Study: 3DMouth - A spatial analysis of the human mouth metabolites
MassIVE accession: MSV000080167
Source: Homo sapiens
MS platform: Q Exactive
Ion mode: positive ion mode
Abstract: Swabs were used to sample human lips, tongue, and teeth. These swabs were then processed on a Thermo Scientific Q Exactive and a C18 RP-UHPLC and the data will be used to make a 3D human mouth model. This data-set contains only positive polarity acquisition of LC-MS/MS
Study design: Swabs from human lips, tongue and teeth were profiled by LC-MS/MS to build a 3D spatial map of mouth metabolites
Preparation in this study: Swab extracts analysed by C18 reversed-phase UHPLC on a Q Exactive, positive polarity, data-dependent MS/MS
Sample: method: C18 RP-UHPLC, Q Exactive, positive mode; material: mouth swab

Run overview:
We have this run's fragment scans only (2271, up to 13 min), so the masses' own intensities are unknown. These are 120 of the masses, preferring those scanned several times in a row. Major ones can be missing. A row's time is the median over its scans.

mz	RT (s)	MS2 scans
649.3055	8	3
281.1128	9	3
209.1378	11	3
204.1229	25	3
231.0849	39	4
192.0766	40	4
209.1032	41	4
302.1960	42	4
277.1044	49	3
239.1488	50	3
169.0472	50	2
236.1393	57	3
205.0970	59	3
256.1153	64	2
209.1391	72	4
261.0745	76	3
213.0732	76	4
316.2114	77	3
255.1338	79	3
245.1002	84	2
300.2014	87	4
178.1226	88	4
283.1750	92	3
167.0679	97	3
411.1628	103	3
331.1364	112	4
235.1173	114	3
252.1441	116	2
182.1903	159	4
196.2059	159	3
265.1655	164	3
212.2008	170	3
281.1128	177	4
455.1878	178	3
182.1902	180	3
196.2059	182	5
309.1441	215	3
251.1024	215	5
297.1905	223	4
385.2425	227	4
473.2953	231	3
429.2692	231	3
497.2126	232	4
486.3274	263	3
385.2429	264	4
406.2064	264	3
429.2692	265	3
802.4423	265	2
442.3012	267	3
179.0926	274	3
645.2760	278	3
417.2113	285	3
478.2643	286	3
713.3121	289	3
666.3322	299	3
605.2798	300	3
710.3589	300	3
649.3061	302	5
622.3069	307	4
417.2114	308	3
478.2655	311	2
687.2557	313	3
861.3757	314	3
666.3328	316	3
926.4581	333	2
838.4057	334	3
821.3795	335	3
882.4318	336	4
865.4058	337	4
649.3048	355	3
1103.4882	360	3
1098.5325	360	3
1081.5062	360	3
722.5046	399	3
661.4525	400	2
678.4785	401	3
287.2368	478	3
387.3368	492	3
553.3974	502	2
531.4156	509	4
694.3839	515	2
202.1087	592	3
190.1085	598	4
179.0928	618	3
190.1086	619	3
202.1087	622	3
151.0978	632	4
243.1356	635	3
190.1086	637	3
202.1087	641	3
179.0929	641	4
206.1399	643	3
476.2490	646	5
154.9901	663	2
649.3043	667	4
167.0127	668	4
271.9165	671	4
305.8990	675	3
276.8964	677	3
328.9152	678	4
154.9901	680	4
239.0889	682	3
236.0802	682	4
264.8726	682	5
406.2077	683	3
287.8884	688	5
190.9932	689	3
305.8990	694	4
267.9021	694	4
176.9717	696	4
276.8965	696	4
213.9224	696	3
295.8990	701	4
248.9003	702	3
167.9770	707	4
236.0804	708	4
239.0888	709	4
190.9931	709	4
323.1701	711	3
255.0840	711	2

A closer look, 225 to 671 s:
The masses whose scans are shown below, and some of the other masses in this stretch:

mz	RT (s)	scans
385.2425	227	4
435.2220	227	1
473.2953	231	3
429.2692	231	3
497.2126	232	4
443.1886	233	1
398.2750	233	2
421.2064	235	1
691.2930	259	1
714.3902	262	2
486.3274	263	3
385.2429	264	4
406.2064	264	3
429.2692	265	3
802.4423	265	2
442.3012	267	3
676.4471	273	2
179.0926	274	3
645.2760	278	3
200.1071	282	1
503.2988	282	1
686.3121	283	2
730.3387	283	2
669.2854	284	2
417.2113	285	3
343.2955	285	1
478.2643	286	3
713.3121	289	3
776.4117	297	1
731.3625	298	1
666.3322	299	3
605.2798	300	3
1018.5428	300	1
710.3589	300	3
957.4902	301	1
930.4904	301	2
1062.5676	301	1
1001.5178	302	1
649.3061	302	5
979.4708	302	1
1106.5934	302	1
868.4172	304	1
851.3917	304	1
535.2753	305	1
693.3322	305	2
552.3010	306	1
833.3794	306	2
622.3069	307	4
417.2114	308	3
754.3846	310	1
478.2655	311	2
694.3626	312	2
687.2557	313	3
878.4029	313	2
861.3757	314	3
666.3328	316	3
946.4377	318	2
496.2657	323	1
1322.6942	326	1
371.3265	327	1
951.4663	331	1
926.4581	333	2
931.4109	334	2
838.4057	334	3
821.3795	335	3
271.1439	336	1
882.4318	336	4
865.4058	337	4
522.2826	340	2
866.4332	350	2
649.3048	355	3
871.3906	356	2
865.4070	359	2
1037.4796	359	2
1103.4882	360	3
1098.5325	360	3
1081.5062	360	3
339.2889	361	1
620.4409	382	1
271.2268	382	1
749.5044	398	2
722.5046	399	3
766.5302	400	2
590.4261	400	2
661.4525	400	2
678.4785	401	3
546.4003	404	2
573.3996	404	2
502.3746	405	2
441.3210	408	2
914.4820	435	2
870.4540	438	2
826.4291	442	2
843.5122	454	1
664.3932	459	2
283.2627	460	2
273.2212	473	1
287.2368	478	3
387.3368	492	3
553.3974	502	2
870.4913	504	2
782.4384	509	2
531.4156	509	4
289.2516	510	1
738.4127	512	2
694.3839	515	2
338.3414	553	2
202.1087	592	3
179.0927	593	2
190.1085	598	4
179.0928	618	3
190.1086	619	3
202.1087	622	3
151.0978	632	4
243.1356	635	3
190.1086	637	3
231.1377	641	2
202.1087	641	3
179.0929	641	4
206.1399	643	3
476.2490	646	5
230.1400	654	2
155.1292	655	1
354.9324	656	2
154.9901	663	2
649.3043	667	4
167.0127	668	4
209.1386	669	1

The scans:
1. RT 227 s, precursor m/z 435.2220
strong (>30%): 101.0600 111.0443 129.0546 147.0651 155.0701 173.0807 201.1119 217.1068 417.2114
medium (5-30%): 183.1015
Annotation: Likely formula C20H34O10 ([M+H]+, ion C20H35O10+). Likely class: Carboxylic acids and derivatives.
Peak assignments:
m/z 101.0600 C5H9O2+
m/z 111.0443 C6H7O2+
m/z 129.0546 C6H9O3+
m/z 147.0651 C6H11O4+
m/z 173.0807 C8H13O4+
m/z 183.1015 C10H15O3+
m/z 201.1119 C10H17O4+
m/z 217.1068 C10H17O5+
m/z 417.2114 C20H33O9+ (H2O lost)

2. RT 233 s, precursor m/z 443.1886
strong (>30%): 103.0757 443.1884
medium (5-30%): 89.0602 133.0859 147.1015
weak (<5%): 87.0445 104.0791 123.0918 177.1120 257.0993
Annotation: Likely formula C19H32O10 ([M+Na]+, ion C19H32NaO10+). Another ion of the same compound would help confirm this.
Peak assignments:
m/z 87.0445 C4H7O2+
m/z 89.0602 C4H9O2+
m/z 103.0757 C5H11O2+
m/z 147.1015 C7H15O3+
m/z 177.1120 C8H17O4+
m/z 257.0993 C10H18NaO6+
m/z 443.1884 C19H32NaO10+ (precursor)

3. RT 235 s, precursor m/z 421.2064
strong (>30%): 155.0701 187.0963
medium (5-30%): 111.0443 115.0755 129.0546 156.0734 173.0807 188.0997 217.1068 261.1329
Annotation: Comes out with scan 2, and the two masses fit one molecule, C19H32O10, as [M+Na]+ there and [M+H]+ here. That would make the ion C19H33O10+.
Candidates for C19H32O10 [M+H]+, with the chance of each:
COC(=O)CCCCC(=O)OCCOCCOC(=O)CCCCC(=O)OCCO (in silico) 13%
none of these 87%
Peak assignments:
m/z 111.0443 C6H7O2+
m/z 115.0755 C6H11O2+
m/z 129.0546 C6H9O3+
m/z 173.0807 C8H13O4+
m/z 187.0963 C9H15O4+
m/z 217.1068 C10H17O5+
m/z 261.1329 C12H21O6+

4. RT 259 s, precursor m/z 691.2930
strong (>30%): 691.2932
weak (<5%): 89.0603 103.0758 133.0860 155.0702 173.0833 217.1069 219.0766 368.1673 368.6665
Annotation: Ion formula C30H52KO15+; adduct and structure open. Another ion of the same compound would help confirm this.
Peak assignments:
m/z 89.0603 C4H9O2+
m/z 103.0758 C5H11O2+
m/z 217.1069 C10H17O5+
m/z 691.2932 C30H52KO15+ (precursor)

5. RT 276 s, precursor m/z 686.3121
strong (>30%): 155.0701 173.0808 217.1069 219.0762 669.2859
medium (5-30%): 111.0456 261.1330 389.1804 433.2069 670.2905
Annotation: The ion is best explained as C36H41FN7O6+.
Peak assignments:
m/z 111.0456 C3H8FO3+
m/z 173.0808 C8H13O4+
m/z 219.0762 C11H11N2O3+
m/z 669.2859 C36H38FN6O6+ (NH3 lost)

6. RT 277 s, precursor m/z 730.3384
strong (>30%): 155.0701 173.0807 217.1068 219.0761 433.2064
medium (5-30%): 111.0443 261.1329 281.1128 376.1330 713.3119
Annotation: Formula only (level 4): ion C38H45FN7O7+; adduct uncertain.
Peak assignments:
m/z 111.0443 C6H7O2+
m/z 219.0761 C11H11N2O3+
m/z 713.3119 C38H42FN6O7+ (NH3 lost)

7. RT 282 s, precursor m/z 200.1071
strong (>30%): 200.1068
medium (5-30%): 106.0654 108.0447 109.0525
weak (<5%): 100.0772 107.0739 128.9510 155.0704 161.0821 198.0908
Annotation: Likely formula C13H13NO ([M+H]+, ion C13H14NO+). Likely class: Benzene and substituted derivatives.
Peak assignments:
m/z 106.0654 C7H8N+ (C6H6O lost)
m/z 107.0739 C7H9N+•
m/z 108.0447 C6H6NO+ (C7H8 lost)
m/z 109.0525 C6H7NO+•
m/z 200.1068 C13H14NO+ (precursor)

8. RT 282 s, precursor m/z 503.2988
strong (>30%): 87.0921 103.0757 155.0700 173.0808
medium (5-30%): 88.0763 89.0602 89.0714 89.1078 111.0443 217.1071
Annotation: Small ions: 89.1078 C4H13N2+, 89.0714 C3H9N2O+, 89.0602 C4H9O2+, 88.0763 C4H10NO+, 87.0921 C4H11N2+. Possible markers: 89.0602 (polyethylene glycol unit). No confident formula. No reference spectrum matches.

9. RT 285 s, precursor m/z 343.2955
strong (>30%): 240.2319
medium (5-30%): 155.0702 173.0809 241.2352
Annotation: Ion formula C19H39N2O3+; adduct and structure open.
Peak assignments:
m/z 240.2319 C15H30NO+

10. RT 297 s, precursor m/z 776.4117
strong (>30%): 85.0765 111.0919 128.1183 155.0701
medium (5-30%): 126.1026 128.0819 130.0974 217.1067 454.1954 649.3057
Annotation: Small ions: 130.0974 C5H12N3O+, 128.1183 C6H14N3+, 128.0819 C5H10N3O+, 126.1026 C6H12N3+, 111.0919 C6H11N2+, 85.0765 C4H9N2+. No confident formula. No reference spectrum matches.

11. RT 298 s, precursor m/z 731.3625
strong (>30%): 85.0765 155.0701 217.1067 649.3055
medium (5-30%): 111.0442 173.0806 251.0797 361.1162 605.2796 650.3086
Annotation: Small ions: 85.0765 C4H9N2+. No confident formula. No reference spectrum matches.

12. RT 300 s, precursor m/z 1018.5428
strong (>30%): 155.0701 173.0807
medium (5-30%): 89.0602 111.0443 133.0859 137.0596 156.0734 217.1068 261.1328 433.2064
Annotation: Tentative composition C46H84NO23+.
Peak assignments:
m/z 89.0602 C4H9O2+
m/z 111.0443 C6H7O2+
m/z 137.0596 C8H9O2+
m/z 173.0807 C8H13O4+
m/z 217.1068 C10H17O5+
m/z 261.1328 C12H21O6+
m/z 433.2064 C20H33O10+

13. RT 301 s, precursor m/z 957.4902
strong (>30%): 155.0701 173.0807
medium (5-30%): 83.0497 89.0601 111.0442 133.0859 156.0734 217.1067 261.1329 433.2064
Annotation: Tentative composition C44H77O22+. Another ion of the same compound would help confirm this.
Peak assignments:
m/z 83.0497 C5H7O+
m/z 89.0601 C4H9O2+
m/z 111.0442 C6H7O2+
m/z 173.0807 C8H13O4+
m/z 217.1067 C10H17O5+
m/z 261.1329 C12H21O6+
m/z 433.2064 C20H33O10+

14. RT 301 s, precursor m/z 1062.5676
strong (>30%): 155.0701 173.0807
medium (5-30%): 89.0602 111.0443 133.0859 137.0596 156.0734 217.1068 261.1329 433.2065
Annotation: Small ions: 89.0602 C4H9O2+. Possible markers: 89.0602 (polyethylene glycol unit). No confident formula. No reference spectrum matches.

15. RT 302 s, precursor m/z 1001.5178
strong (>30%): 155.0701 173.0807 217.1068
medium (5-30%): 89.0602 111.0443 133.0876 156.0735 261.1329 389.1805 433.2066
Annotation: Small ions: 89.0602 C4H9O2+. Possible markers: 89.0602 (polyethylene glycol unit). No confident formula. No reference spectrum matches.

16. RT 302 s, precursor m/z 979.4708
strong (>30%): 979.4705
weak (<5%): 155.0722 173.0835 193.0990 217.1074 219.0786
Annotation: Tentative composition C44H76NaO22+. Another ion of the same compound would help confirm this.

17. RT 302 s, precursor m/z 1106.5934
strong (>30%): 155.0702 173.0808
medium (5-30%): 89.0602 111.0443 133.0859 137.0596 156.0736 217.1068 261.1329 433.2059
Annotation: Likely formula C50H88O25 ([M+NH4]+, ion C50H92NO25+).
Peak assignments:
m/z 89.0602 C4H9O2+
m/z 111.0443 C6H7O2+
m/z 137.0596 C8H9O2+
m/z 173.0808 C8H13O4+
m/z 217.1068 C10H17O5+
m/z 261.1329 C12H21O6+
m/z 433.2059 C20H33O10+

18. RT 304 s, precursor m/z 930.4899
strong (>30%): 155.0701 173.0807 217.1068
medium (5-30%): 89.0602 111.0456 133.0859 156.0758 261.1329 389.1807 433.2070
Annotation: Tentative composition C42H76NO21+.
Peak assignments:
m/z 89.0602 C4H9O2+
m/z 173.0807 C8H13O4+
m/z 217.1068 C10H17O5+
m/z 261.1329 C12H21O6+
m/z 389.1807 C18H29O9+
m/z 433.2070 C20H33O10+

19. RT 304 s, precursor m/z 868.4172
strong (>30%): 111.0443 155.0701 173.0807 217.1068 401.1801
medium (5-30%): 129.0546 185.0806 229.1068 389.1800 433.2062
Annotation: Tentative composition C39H66NO20+.
Peak assignments:
m/z 111.0443 C6H7O2+
m/z 129.0546 C6H9O3+
m/z 173.0807 C8H13O4+
m/z 185.0806 C9H13O4+
m/z 217.1068 C10H17O5+
m/z 229.1068 C11H17O5+
m/z 389.1800 C18H29O9+
m/z 401.1801 C19H29O9+
m/z 433.2062 C20H33O10+

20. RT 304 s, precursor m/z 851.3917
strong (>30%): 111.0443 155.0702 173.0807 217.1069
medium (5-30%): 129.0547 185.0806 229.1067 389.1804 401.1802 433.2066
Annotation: Tentative composition C39H63O20+.
Peak assignments:
m/z 111.0443 C6H7O2+
m/z 129.0547 C6H9O3+
m/z 173.0807 C8H13O4+
m/z 185.0806 C9H13O4+
m/z 217.1069 C10H17O5+
m/z 229.1067 C11H17O5+
m/z 389.1804 C18H29O9+
m/z 401.1802 C19H29O9+
m/z 433.2066 C20H33O10+

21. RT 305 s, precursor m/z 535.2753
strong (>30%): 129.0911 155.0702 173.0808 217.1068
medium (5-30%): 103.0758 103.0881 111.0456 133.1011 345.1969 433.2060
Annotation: Small ions: 103.0758 C5H11O2+. No confident formula. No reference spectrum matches.

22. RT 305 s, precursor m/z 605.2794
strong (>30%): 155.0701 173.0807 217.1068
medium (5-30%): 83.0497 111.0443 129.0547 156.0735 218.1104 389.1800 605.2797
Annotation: Likely formula C28H44O14 ([M+H]+, ion C28H45O14+).
Peak assignments:
m/z 83.0497 C5H7O+
m/z 111.0443 C6H7O2+
m/z 129.0547 C6H9O3+
m/z 173.0807 C8H13O4+
m/z 217.1068 C10H17O5+
m/z 389.1800 C18H29O9+
m/z 605.2797 C28H45O14+ (precursor)

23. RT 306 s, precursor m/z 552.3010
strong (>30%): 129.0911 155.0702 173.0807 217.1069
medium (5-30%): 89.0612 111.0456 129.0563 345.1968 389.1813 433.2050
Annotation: Tentative composition C25H46NO12+.
Peak assignments:
m/z 129.0911 C7H13O2+
m/z 173.0807 C8H13O4+
m/z 217.1069 C10H17O5+
m/z 389.1813 C18H29O9+

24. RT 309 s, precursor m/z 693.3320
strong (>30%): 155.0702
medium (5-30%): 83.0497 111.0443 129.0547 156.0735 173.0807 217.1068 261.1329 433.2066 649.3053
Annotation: Likely formula C32H52O16 ([M+H]+, ion C32H53O16+).
Peak assignments:
m/z 83.0497 C5H7O+
m/z 111.0443 C6H7O2+
m/z 129.0547 C6H9O3+
m/z 173.0807 C8H13O4+
m/z 217.1068 C10H17O5+
m/z 261.1329 C12H21O6+
m/z 433.2066 C20H33O10+
m/z 649.3053 C30H49O15+ (C2H4O lost)

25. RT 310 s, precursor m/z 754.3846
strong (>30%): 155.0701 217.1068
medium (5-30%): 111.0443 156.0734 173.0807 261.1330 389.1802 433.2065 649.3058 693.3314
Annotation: Likely formula C34H56O17 ([M+NH4]+, ion C34H60NO17+).
Peak assignments:
m/z 111.0443 C6H7O2+
m/z 173.0807 C8H13O4+
m/z 217.1068 C10H17O5+
m/z 261.1330 C12H21O6+
m/z 389.1802 C18H29O9+
m/z 433.2065 C20H33O10+
m/z 649.3058 C30H49O15+
m/z 693.3314 C32H53O16+ (C2H7NO lost)

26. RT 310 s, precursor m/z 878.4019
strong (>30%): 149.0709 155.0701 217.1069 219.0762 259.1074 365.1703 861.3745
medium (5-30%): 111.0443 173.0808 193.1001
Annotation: Tentative composition C41H60N5O16+.
Peak assignments:
m/z 111.0443 C6H7O2+
m/z 149.0709 C8H9N2O+
m/z 173.0808 C8H13O4+
m/z 217.1069 C10H17O5+
m/z 219.0762 C11H11N2O3+
m/z 259.1074 C14H15N2O3+
m/z 861.3745 C41H57N4O16+ (NH3 lost)

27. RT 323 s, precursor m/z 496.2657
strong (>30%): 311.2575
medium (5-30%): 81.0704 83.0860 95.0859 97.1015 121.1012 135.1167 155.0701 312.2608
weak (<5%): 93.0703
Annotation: Ion formula C22H43NO9P+; adduct and structure open.
Peak assignments:
m/z 81.0704 C6H9+
m/z 83.0860 C6H11+
m/z 93.0703 C7H9+
m/z 95.0859 C7H11+
m/z 97.1015 C7H13+
m/z 121.1012 C9H13+
m/z 135.1167 C10H15+
m/z 311.2575 C19H35O3+

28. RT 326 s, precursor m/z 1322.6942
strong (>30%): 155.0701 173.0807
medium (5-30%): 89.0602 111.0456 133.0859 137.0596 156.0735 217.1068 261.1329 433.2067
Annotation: Small ions: 89.0602 C4H9O2+. Possible markers: 89.0602 (polyethylene glycol unit). No confident formula. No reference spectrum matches.

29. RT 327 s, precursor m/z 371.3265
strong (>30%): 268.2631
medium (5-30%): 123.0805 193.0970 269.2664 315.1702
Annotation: Ion formula C21H43N2O3+; adduct and structure open.
Peak assignments:
m/z 123.0805 C8H11O+
m/z 268.2631 C17H34NO+

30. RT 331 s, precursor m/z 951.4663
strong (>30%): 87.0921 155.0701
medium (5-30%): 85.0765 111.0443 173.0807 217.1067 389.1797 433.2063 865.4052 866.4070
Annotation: Small ions: 87.0921 C4H11N2+, 85.0765 C4H9N2+. No confident formula. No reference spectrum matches.

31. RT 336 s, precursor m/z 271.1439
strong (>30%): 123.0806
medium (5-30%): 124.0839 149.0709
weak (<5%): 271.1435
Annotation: Tentative composition C16H19N2O2+.
Peak assignments:
m/z 123.0806 C8H11O+
m/z 149.0709 C8H9N2O+
m/z 271.1435 C16H19N2O2+ (precursor)

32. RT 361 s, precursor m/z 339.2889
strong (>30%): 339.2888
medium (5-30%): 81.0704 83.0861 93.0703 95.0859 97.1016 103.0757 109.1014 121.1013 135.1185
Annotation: Likely formula C21H40O4 ([M+H-H2O]+, ion C21H39O3+).
Peak assignments:
m/z 81.0704 C6H9+
m/z 83.0861 C6H11+
m/z 93.0703 C7H9+
m/z 95.0859 C7H11+
m/z 97.1016 C7H13+
m/z 103.0757 C5H11O2+
m/z 109.1014 C8H13+
m/z 121.1013 C9H13+
m/z 339.2888 C21H39O3+ (precursor)

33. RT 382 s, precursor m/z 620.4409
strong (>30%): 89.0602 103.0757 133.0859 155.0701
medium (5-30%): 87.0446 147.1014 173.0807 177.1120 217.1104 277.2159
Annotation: Tentative composition C32H62NO10+. A better scan would help confirm this.
Peak assignments:
m/z 87.0446 C4H7O2+
m/z 89.0602 C4H9O2+
m/z 103.0757 C5H11O2+
m/z 147.1014 C7H15O3+
m/z 173.0807 C8H13O4+
m/z 177.1120 C8H17O4+
m/z 217.1104 C13H15NO2+•
m/z 277.2159 C18H29O2+

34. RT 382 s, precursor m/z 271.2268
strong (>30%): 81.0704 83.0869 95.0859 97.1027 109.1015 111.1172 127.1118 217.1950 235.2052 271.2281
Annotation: Ion formula C16H31O3+; adduct and structure open. Another ion of the same compound would help confirm this.

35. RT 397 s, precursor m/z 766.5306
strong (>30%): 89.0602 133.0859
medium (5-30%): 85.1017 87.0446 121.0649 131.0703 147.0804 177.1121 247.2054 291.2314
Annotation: [M+NH4]+ of C39H72O13; a weak lead is CCCCCCCCCc1ccc(OCCOCCOCCOCCOCCOCCOCCOCCOCCOCCOCCOCCO)cc1 or something close to it.
Candidates for C39H72O13 [M+NH4]+, with the chance of each:
CCCCCCCCCc1ccc(OCCOCCOCCOCCOCCOCCOCCOCCOCCOCCOCCOCCO)cc1 33%
CCCCCCC(C)(C)c1ccc(OCCOCCOCCOCCOCCOCCOCCOCCOCCOCCOCCOCCO)cc1 4%
none of these 63%
Peak assignments:
m/z 85.1017 C6H13+
m/z 87.0446 C4H7O2+
m/z 89.0602 C4H9O2+
m/z 121.0649 C8H9O+
m/z 131.0703 C6H11O3+
m/z 147.0804 C10H11O+
m/z 177.1121 C8H17O4+
m/z 247.2054 C17H27O+
m/z 291.2314 C19H31O2+

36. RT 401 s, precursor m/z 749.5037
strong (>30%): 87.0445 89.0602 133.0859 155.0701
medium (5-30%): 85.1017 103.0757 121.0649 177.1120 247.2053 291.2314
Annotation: Comes out with scan 35, and the two masses fit one molecule, C39H72O13, as [M+NH4]+ there and [M+H]+ here. The ion is then C39H73O13+.
Peak assignments:
m/z 85.1017 C6H13+
m/z 87.0445 C4H7O2+
m/z 89.0602 C4H9O2+
m/z 103.0757 C5H11O2+
m/z 121.0649 C8H9O+
m/z 177.1120 C8H17O4+
m/z 247.2053 C17H27O+
m/z 291.2314 C19H31O2+

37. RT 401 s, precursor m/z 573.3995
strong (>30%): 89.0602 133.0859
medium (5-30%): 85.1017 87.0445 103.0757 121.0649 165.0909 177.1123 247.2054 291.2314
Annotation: Ion formula C31H57O9+; adduct and structure open.
Peak assignments:
m/z 85.1017 C6H13+
m/z 87.0445 C4H7O2+
m/z 103.0757 C5H11O2+
m/z 121.0649 C8H9O+
m/z 165.0909 C10H13O2+
m/z 247.2054 C17H27O+
m/z 291.2314 C19H31O2+

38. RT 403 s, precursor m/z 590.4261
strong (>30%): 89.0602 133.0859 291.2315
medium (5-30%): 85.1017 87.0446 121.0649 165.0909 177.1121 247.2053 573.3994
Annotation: [M+NH4]+ of C31H56O9; a weak lead is CCCCCCCCCc1ccc(OCCOCCOCCOCCOCCOCCOCCOCCO)cc1 or something close to it. Likely class: Phenol ethers.
Candidates for C31H56O9 [M+NH4]+, with the chance of each:
CCCCCCCCCc1ccc(OCCOCCOCCOCCOCCOCCOCCOCCO)cc1 30%
CCCCCCC(C)(C)c1ccc(OCCOCCOCCOCCOCCOCCOCCOCCO)cc1 20%
none of these 50%
Peak assignments:
m/z 85.1017 C6H13+
m/z 87.0446 C4H7O2+
m/z 121.0649 C8H9O+
m/z 165.0909 C10H13O2+
m/z 247.2053 C17H27O+
m/z 291.2315 C19H31O2+
m/z 573.3994 C31H57O9+ (NH3 lost)

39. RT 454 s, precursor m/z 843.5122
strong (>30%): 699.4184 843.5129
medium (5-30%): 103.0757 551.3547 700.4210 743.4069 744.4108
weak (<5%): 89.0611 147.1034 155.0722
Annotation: Tentative composition C42H76NaO15+. Another ion of the same compound would help confirm this.
Peak assignments:
m/z 103.0757 C5H11O2+
m/z 551.3547 C29H52NaO8+
m/z 843.5129 C42H76NaO15+ (precursor)

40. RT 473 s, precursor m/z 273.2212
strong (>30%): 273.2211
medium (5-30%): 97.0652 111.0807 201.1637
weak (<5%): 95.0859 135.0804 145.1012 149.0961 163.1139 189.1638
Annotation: Likely formula C19H28O ([M+H]+, ion C19H29O+).
Peak assignments:
m/z 95.0859 C7H11+
m/z 97.0652 C6H9O+
m/z 111.0807 C7H11O+
m/z 135.0804 C9H11O+
m/z 145.1012 C11H13+
m/z 149.0961 C10H13O+
m/z 189.1638 C14H21+ (C5H8O lost)
m/z 201.1637 C15H21+ (C4H8O lost)
m/z 273.2211 C19H29O+ (precursor)

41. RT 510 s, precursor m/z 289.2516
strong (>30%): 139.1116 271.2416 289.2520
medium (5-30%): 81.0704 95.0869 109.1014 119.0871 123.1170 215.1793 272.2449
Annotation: Ion formula C20H33O+; adduct and structure open.
Peak assignments:
m/z 81.0704 C6H9+
m/z 109.1014 C8H13+
m/z 123.1170 C9H15+
m/z 139.1116 C9H15O+
m/z 215.1793 C16H23+ (C4H10O lost)
m/z 271.2416 C20H31+ (H2O lost)
m/z 289.2520 C20H33O+ (precursor)

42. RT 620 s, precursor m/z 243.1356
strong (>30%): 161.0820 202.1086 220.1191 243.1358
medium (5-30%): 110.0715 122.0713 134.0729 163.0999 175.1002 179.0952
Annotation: Ion formula C12H15N6+; adduct and structure open. Another ion of the same compound would help confirm this.
Peak assignments:
m/z 110.0715 C5H8N3+
m/z 122.0713 C6H8N3+
m/z 161.0820 C8H9N4+ (C4H6N2 lost)
m/z 202.1086 C10H12N5+ (C2H3N lost)
m/z 243.1358 C12H15N6+ (precursor)

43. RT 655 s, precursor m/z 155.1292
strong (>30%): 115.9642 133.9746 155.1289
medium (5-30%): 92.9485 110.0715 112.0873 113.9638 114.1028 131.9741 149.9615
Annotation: Likely formula C7H14N4 ([M+H]+, ion C7H15N4+). Some main peaks are unassigned, so the spectrum may be mixed.

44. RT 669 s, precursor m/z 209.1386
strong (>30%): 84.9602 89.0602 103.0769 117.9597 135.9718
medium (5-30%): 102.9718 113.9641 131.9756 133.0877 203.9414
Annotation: Likely formula C9H20O5 ([M+H]+, ion C9H21O5+). Some main peaks are unassigned, so the spectrum may be mixed.

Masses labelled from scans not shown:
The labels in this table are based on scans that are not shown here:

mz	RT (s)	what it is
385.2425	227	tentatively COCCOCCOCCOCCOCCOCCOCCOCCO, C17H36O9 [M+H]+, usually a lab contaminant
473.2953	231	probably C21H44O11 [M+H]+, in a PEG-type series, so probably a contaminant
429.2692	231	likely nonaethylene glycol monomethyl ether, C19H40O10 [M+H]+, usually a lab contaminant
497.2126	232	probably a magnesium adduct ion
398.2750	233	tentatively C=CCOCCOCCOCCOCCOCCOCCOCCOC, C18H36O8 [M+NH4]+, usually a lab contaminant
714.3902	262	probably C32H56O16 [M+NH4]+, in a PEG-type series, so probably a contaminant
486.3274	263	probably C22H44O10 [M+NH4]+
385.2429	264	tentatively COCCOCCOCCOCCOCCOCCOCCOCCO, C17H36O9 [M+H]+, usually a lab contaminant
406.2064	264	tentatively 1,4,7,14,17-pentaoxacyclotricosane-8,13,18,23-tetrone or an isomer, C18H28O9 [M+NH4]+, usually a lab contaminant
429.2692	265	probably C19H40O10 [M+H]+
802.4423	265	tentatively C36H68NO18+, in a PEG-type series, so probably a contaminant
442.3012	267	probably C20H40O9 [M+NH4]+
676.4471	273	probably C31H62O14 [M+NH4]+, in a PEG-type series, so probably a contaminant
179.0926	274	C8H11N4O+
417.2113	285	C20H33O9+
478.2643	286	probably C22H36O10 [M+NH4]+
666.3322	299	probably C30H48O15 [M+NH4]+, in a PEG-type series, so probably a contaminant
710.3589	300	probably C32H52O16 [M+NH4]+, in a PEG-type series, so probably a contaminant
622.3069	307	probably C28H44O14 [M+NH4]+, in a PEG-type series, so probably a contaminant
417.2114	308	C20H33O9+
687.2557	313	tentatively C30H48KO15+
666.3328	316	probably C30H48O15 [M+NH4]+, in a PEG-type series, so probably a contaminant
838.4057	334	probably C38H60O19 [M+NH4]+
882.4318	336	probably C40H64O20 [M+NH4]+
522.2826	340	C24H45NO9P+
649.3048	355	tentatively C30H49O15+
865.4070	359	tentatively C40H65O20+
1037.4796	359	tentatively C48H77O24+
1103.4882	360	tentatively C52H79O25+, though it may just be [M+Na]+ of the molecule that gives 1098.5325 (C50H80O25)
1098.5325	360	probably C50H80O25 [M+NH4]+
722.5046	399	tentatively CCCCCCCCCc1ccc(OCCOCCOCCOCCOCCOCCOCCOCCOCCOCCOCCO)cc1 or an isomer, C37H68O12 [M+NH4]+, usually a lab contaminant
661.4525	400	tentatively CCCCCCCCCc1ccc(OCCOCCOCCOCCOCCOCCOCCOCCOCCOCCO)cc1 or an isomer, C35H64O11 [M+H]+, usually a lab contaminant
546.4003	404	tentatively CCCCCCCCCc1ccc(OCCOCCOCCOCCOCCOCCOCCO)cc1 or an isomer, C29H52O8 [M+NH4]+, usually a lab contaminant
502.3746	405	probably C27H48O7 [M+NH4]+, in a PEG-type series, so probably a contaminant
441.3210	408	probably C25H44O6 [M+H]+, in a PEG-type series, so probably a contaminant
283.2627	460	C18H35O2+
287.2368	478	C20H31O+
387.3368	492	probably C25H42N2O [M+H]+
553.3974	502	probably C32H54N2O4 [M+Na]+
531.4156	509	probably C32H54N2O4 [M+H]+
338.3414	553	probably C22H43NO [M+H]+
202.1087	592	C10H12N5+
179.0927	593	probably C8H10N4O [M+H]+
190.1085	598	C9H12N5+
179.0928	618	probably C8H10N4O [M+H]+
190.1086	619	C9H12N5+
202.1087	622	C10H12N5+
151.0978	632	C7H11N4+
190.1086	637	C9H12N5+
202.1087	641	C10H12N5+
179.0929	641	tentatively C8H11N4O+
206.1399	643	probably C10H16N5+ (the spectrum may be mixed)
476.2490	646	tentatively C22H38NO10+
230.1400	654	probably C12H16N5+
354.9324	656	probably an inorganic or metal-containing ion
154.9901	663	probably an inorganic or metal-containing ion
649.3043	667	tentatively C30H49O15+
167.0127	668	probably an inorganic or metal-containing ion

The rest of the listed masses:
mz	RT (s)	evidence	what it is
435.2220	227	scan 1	probably C20H34O10 [M+H]+
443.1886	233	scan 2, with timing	probably [M+Na]+ of the molecule that gives 421.2064 (C19H32O10)
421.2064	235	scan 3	probably C19H32O10 [M+H]+
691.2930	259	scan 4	probably C30H52KO15+
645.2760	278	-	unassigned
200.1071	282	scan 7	probably C13H13NO [M+H]+
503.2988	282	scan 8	unassigned
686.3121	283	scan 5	C36H41FN7O6+
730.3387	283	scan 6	C38H45FN7O7+
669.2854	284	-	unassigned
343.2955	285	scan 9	C19H39N2O3+
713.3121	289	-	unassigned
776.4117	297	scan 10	unassigned
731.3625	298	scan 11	unassigned
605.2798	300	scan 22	probably C28H44O14 [M+H]+, in a PEG-type series, so probably a contaminant
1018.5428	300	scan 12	tentatively C46H84NO23+, in a PEG-type series, so probably a contaminant
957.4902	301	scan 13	tentatively C44H77O22+, in a PEG-type series, so probably a contaminant
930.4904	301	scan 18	tentatively C42H76NO21+, in a PEG-type series, so probably a contaminant
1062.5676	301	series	probably a PEG-type polymer or detergent, in a series 44.026 Da apart in neutral mass
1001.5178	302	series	probably a PEG-type polymer or detergent, in a series 44.026 Da apart in neutral mass
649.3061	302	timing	probably [M+H]+ of the molecule that gives 666.3322 (C30H48O15), in a PEG-type series, so probably a contaminant
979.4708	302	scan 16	tentatively C44H76NaO22+
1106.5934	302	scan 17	probably C50H88O25 [M+NH4]+, in a PEG-type series, so probably a contaminant
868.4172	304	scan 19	tentatively C39H66NO20+
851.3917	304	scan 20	tentatively C39H63O20+
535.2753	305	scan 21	unassigned
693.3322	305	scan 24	probably C32H52O16 [M+H]+, in a PEG-type series, so probably a contaminant
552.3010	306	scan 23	tentatively C25H46NO12+
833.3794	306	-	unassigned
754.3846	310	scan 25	probably C34H56O17 [M+NH4]+, in a PEG-type series, so probably a contaminant
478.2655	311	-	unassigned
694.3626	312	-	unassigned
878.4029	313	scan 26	tentatively C41H60N5O16+
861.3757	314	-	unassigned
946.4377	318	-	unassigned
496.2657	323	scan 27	C22H43NO9P+
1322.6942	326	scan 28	unassigned
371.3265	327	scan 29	C21H43N2O3+
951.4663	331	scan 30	unassigned
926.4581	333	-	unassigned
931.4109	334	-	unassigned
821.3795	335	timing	probably [M+H]+ of the molecule that gives 838.4057 (C38H60O19)
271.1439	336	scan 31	tentatively C16H19N2O2+
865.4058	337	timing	probably [M+H]+ of the molecule that gives 882.4318 (C40H64O20)
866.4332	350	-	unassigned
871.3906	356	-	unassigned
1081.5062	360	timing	probably [M+H]+ of the molecule that gives 1098.5325 (C50H80O25)
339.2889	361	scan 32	probably C21H40O4 [M+H-H2O]+
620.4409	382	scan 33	tentatively C32H62NO10+
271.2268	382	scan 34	probably C16H31O3+
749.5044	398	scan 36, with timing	probably [M+H]+ of the molecule that gives 766.5302 (C39H72O13), usually a lab contaminant
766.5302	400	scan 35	tentatively CCCCCCCCCc1ccc(OCCOCCOCCOCCOCCOCCOCCOCCOCCOCCOCCOCCO)cc1 or an isomer, C39H72O13 [M+NH4]+, usually a lab contaminant
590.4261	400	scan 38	tentatively CCCCCCCCCc1ccc(OCCOCCOCCOCCOCCOCCOCCOCCO)cc1 or an isomer, C31H56O9 [M+NH4]+, usually a lab contaminant
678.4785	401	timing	probably [M+NH4]+ of the molecule that gives 661.4525 (C35H64O11), usually a lab contaminant
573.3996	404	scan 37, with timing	probably [M+H]+ of the molecule that gives 590.4261 (tentatively CCCCCCCCCc1ccc(OCCOCCOCCOCCOCCOCCOCCOCCO)cc1 or an isomer), usually a lab contaminant
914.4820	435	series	probably a PEG-type polymer or detergent, in a series 44.026 Da apart in neutral mass
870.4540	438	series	probably a PEG-type polymer or detergent, in a series 44.026 Da apart in neutral mass
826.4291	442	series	probably a PEG-type polymer or detergent, in a series 44.026 Da apart in neutral mass
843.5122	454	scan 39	tentatively C42H76NaO15+
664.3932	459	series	probably a PEG-type polymer or detergent, in a series 44.026 Da apart in neutral mass
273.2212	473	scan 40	probably C19H28O [M+H]+
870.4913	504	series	probably a PEG-type polymer or detergent, in a series 44.026 Da apart in neutral mass
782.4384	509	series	probably a PEG-type polymer or detergent, in a series 44.026 Da apart in neutral mass
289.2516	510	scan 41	C20H33O+
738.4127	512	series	probably a PEG-type polymer or detergent, in a series 44.026 Da apart in neutral mass
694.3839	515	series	probably a PEG-type polymer or detergent, in a series 44.026 Da apart in neutral mass
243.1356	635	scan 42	probably C12H15N6+
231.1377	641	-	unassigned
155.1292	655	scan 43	probably C7H14N4 [M+H]+ (the spectrum may be mixed)
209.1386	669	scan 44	probably C9H20O5 [M+H]+ (the spectrum may be mixed)

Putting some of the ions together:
- At 235 s, 2 masses probably come from one molecule, C19H32O10: 421.2064 [M+H]+ and 443.1886 [M+Na]+.
- At 299 s, 2 masses probably come from one molecule, C30H48O15, in a PEG-type series, so probably a contaminant: 666.3322 [M+NH4]+ and 649.3061 [M+H]+.
- At 334 s, 2 masses probably come from one molecule, C38H60O19: 838.4057 [M+NH4]+ and 821.3795 [M+H]+.
- At 336 s, 2 masses probably come from one molecule, C40H64O20: 882.4318 [M+NH4]+ and 865.4058 [M+H]+.
- At 360 s, 2 masses probably come from one molecule, C50H80O25: 1098.5325 [M+NH4]+ and 1081.5062 [M+H]+.
- At 400 s, 2 masses probably come from one molecule, tentatively CCCCCCCCCc1ccc(OCCOCCOCCOCCOCCOCCOCCOCCOCCOCCOCCOCCO)cc1 or an isomer (C39H72O13), usually a lab contaminant: 766.5302 [M+NH4]+ and 749.5044 [M+H]+.
- At 400 s, 2 masses probably come from one molecule, tentatively CCCCCCCCCc1ccc(OCCOCCOCCOCCOCCOCCOCCOCCO)cc1 or an isomer (C31H56O9), usually a lab contaminant: 590.4261 [M+NH4]+ and 573.3996 [M+H]+.
- At 400 s, 2 masses probably come from one molecule, tentatively CCCCCCCCCc1ccc(OCCOCCOCCOCCOCCOCCOCCOCCOCCOCCO)cc1 or an isomer (C35H64O11), usually a lab contaminant: 661.4525 [M+H]+ and 678.4785 [M+NH4]+.